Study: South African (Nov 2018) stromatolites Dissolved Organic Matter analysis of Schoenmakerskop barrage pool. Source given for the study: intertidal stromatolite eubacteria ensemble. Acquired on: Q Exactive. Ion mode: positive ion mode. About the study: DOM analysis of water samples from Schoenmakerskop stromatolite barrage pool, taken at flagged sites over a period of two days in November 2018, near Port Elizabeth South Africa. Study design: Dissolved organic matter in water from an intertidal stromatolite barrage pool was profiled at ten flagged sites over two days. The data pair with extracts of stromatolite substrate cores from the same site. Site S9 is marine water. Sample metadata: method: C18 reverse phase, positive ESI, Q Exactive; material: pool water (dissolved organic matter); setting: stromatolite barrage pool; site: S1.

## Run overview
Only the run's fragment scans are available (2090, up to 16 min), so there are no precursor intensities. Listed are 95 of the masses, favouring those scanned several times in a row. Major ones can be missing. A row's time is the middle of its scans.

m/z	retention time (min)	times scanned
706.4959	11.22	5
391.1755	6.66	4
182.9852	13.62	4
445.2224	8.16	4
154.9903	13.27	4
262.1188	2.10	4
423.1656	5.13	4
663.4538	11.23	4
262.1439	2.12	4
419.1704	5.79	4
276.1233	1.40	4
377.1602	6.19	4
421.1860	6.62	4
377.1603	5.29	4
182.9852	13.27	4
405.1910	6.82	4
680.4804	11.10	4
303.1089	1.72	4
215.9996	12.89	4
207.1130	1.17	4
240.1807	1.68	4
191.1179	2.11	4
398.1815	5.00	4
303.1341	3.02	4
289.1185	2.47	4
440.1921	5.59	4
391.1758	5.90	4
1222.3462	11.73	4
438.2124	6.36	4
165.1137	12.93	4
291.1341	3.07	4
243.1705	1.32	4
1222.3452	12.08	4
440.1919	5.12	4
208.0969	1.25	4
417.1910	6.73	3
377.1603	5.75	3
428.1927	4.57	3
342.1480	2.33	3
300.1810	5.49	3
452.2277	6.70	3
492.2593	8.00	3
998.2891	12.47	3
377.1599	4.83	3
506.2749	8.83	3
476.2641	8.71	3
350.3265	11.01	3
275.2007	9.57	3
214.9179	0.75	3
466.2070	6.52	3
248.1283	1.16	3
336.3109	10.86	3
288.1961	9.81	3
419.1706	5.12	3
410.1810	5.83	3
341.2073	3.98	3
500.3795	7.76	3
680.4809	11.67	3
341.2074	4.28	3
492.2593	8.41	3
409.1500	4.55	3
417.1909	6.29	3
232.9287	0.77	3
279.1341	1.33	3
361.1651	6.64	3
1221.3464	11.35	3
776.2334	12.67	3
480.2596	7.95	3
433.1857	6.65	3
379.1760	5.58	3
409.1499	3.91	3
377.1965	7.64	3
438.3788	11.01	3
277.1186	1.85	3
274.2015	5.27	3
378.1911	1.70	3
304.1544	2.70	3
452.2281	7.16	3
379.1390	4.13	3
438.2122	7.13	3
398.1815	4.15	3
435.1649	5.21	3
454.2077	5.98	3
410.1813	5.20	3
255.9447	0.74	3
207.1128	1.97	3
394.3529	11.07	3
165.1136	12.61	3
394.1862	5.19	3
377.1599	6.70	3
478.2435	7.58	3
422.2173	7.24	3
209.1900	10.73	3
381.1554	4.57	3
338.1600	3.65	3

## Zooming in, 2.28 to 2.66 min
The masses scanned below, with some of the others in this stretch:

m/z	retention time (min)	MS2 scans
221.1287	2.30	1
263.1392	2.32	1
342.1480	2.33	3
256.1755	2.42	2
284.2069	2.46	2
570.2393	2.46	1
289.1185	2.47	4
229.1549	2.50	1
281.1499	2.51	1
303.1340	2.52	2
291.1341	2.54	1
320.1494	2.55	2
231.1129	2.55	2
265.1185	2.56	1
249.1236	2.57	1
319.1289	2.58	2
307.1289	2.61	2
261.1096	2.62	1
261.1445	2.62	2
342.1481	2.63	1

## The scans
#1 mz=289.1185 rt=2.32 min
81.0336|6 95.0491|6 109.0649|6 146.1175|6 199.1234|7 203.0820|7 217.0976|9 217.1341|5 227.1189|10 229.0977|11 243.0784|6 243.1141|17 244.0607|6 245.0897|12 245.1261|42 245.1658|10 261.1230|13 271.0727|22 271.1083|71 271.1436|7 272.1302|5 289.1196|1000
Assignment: Neutral losses: H2O to 271.1083, CO to 261.1230, C2H4O2 to 229.0977. C15H17N2O4+; most likely C15H16N2O4 as [M+H]+. No structure assigned.
Chance of each structure for C15H16N2O4 [M+H]+:
- Apaziquone, Cn1c(C=CCO)c(CO)c2c1C(=O)C=C(N1CC1)C2=O, p=27%
- CC1=NC(=Cc2[nH]c(C)c(C(=O)O)c2C)C(C)=C1C(=O)O, p=4%
- not listed, p=69%

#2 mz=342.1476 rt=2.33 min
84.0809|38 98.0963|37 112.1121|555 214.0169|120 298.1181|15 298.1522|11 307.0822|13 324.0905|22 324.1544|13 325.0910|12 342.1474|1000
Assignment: [M+H]+ of C15H23N3O4S: Sulpiride, CCN1CCCC1CNC(=O)c1cc(S(N)(=O)=O)ccc1OC. Likely class: Benzene and substituted derivatives.
Chance of each structure for C15H23N3O4S [M+H]+:
- Sulpiride, CCN1CCCC1CNC(=O)c1cc(S(N)(=O)=O)ccc1OC, p=96%
- not listed, p=4%

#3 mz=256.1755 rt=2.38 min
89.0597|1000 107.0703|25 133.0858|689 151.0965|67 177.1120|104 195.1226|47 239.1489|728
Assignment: [M+NH4]+ of C10H22O6: pentaethylene glycol, OCCOCCOCCOCCOCCO. Likely class: Organooxygen compounds.
Chance of each structure for C10H22O6 [M+NH4]+:
- pentaethylene glycol, OCCOCCOCCOCCOCCO, p=91%
- not listed, p=9%

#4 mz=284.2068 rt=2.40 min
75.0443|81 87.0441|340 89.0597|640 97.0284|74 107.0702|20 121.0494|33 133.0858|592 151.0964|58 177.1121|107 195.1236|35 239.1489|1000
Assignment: Neutral losses: C2H7N to 239.1489. Tentatively 3,6,9,12,15-Pentaoxaheptadecan-1-ol, CCOCCOCCOCCOCCOCCO (C12H26O6, [M+NH4]+). Likely class: Organooxygen compounds.
Chance of each structure for C12H26O6 [M+NH4]+:
- 3,6,9,12,15-Pentaoxaheptadecan-1-ol, CCOCCOCCOCCOCCOCCO, p=54%
- not listed, p=46%

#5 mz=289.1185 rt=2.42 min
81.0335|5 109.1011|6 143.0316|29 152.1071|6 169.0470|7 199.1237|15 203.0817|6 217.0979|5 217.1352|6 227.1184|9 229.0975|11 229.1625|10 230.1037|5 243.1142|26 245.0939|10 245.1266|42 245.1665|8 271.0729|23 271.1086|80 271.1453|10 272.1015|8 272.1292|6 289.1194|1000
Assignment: Neutral losses: H2O to 271.1086, C2H4O2 to 229.0975. The ion is C15H17N2O4+. A better scan would help confirm this.

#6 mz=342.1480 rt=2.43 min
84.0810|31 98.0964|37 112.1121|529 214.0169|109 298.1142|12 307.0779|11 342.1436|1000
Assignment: Fragments with one fitting formula: 112.1121 C7H14N+, 98.0964 C6H12N+, 84.0810 C5H10N+. Formula candidates: C15H24N3O4S+ 0.32; C23H20NO2+ 0.08. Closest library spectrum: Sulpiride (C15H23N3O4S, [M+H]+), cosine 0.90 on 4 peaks; too weak to name it. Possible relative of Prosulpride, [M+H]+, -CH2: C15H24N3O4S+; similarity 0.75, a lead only.

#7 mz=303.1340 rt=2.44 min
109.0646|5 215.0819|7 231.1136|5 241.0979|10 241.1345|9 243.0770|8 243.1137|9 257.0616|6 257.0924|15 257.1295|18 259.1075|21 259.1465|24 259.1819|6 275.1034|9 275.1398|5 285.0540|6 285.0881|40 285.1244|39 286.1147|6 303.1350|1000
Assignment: Neutral losses: H2O to 285.1244, C2H4 to 275.1034, CH2O2 to 257.1295, C2H6O to 257.0924. The ion is C16H19N2O4+.

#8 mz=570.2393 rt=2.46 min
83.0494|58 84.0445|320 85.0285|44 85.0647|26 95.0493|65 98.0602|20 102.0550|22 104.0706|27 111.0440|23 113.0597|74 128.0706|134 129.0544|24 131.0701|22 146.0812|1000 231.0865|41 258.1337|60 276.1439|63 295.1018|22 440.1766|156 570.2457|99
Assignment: Best ion formula, uncertain: C23H40NO15+.

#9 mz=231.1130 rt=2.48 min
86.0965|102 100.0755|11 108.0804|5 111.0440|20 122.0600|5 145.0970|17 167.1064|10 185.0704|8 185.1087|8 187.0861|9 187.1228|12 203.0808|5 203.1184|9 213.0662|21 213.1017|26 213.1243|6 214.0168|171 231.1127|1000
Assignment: Neutral losses: H2O to 213.1017. Best ion formula, uncertain: C13H15N2O2+.

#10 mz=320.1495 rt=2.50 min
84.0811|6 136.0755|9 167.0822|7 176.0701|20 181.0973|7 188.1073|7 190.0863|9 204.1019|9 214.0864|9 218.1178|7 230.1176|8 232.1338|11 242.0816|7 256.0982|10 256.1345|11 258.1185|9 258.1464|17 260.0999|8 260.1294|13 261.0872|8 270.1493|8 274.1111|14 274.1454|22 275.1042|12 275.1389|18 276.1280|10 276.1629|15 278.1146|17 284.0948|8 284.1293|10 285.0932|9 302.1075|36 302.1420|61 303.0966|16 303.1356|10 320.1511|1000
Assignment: Neutral losses: 2 H2O to 284.1293, C5H8O4 to 188.1073. C17H22NO5+; most likely C17H21NO5 as [M+H]+. No structure assigned.

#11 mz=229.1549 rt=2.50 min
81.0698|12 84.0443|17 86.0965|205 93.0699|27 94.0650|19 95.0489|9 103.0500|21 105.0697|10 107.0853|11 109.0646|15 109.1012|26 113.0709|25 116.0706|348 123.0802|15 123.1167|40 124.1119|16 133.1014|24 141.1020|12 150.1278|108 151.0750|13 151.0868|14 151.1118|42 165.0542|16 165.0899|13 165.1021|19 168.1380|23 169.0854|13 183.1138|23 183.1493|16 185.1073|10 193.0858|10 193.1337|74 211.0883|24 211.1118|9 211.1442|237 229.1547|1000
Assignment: C11H21N2O3+; most likely C11H20N2O3 as [M+H]+. No structure assigned. Likely class: Carboxylic acids and derivatives.

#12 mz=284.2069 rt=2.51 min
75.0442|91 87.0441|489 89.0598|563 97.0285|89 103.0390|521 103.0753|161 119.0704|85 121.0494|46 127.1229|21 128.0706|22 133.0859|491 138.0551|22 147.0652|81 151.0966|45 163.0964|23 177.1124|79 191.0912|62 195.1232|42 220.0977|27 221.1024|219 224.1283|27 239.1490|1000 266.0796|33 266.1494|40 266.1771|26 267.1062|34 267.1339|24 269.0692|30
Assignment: Neutral losses: C2H7N to 239.1490. C12H30NO6+; most likely C12H26O6 as [M+NH4]+. No structure assigned.

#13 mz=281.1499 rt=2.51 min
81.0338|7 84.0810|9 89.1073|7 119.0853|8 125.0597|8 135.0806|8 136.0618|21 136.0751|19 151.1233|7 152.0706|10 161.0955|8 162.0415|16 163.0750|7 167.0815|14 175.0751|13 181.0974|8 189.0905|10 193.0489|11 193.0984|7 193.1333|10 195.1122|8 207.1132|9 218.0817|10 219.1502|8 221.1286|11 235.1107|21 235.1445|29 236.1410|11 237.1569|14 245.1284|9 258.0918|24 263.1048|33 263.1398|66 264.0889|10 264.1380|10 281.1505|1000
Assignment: Neutral losses: H2O to 263.1398, 2 H2O to 245.1284, CH2O2 to 235.1445, C2H4O2 to 221.1286. Best ion formula, uncertain: C14H21N2O4+.

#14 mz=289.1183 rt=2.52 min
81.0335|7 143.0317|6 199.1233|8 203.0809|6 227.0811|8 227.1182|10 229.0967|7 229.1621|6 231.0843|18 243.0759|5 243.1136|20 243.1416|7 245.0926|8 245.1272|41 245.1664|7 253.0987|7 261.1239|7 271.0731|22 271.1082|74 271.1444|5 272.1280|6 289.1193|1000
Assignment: Neutral losses: H2O to 271.1082, CO2 to 245.1272, CH2O2 to 243.1136, C2H4O2 to 229.0967. C15H17N2O4+; most likely C15H16N2O4 as [M+H]+. No structure assigned.
Chance of each structure for C15H16N2O4 [M+H]+:
- Apaziquone, Cn1c(C=CCO)c(CO)c2c1C(=O)C=C(N1CC1)C2=O, p=27%
- CC1=NC(=Cc2[nH]c(C)c(C(=O)O)c2C)C(C)=C1C(=O)O, p=4%
- not listed, p=69%

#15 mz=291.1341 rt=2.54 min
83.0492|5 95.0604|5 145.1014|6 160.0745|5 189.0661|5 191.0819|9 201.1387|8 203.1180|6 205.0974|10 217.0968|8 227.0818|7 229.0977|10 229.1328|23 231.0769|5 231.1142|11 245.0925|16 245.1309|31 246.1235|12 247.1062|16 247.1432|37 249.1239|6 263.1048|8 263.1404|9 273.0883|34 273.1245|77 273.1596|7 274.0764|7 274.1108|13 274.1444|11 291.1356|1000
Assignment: Neutral losses: H2O to 273.1245, CO2 to 247.1432, C2H6O to 245.0925. The ion is C15H19N2O4+.

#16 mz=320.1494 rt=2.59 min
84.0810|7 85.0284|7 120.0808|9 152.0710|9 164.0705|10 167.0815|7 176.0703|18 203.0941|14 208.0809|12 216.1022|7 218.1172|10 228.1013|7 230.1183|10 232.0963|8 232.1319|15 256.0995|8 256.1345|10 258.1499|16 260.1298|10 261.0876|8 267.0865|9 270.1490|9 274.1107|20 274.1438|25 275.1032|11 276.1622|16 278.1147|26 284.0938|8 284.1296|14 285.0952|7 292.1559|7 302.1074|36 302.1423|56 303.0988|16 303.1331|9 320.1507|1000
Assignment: Neutral losses: CH2O2 to 274.1438. C17H22NO5+; most likely C17H21NO5 as [M+H]+. No structure assigned.

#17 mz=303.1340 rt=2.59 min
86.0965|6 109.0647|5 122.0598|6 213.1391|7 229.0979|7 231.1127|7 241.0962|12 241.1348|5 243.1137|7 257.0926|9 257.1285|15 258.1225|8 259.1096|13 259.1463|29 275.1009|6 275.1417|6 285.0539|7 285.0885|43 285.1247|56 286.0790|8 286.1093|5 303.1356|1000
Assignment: Neutral losses: CH2O2 to 257.1285, C2H6O to 257.0926, C2H4O2 to 243.1137. The ion is C16H19N2O4+.

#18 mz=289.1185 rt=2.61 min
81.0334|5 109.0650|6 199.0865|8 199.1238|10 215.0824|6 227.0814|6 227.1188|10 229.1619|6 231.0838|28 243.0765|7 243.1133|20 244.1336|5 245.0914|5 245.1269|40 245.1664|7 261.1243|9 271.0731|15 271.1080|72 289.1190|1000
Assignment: Neutral losses: H2O to 271.1080, CO to 261.1243, CH2O2 to 243.1133. C15H17N2O4+; most likely C15H16N2O4 as [M+H]+. No structure assigned.
Chance of each structure for C15H16N2O4 [M+H]+:
- Apaziquone, Cn1c(C=CCO)c(CO)c2c1C(=O)C=C(N1CC1)C2=O, p=27%
- CC1=NC(=Cc2[nH]c(C)c(C(=O)O)c2C)C(C)=C1C(=O)O, p=4%
- not listed, p=69%

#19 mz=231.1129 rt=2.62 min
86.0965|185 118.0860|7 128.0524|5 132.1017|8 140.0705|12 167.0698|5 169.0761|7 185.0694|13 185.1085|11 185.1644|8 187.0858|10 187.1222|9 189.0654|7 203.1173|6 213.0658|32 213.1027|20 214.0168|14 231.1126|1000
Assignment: Neutral losses: H2O to 213.1027. Best ion formula, uncertain: C13H15N2O2+.

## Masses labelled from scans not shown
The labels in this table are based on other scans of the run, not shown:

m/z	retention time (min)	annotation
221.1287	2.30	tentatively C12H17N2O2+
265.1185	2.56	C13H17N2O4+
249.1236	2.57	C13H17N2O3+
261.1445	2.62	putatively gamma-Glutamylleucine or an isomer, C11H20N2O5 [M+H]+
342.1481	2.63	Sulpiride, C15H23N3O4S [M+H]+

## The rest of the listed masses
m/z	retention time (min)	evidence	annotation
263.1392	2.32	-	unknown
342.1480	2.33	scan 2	Sulpiride, C15H23N3O4S [M+H]+
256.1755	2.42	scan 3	pentaethylene glycol, C10H22O6 [M+NH4]+, usually a lab contaminant
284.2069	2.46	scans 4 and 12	tentatively 3,6,9,12,15-Pentaoxaheptadecan-1-ol, C12H26O6 [M+NH4]+, usually a lab contaminant
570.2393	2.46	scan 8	tentatively C23H40NO15+
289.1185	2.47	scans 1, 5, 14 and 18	probably C15H16N2O4 [M+H]+
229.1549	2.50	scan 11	probably C11H20N2O3 [M+H]+
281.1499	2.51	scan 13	tentatively C14H21N2O4+
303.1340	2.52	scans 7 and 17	C16H19N2O4+
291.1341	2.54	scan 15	probably C15H19N2O4+
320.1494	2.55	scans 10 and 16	probably C17H21NO5 [M+H]+
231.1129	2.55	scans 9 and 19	tentatively C13H15N2O2+
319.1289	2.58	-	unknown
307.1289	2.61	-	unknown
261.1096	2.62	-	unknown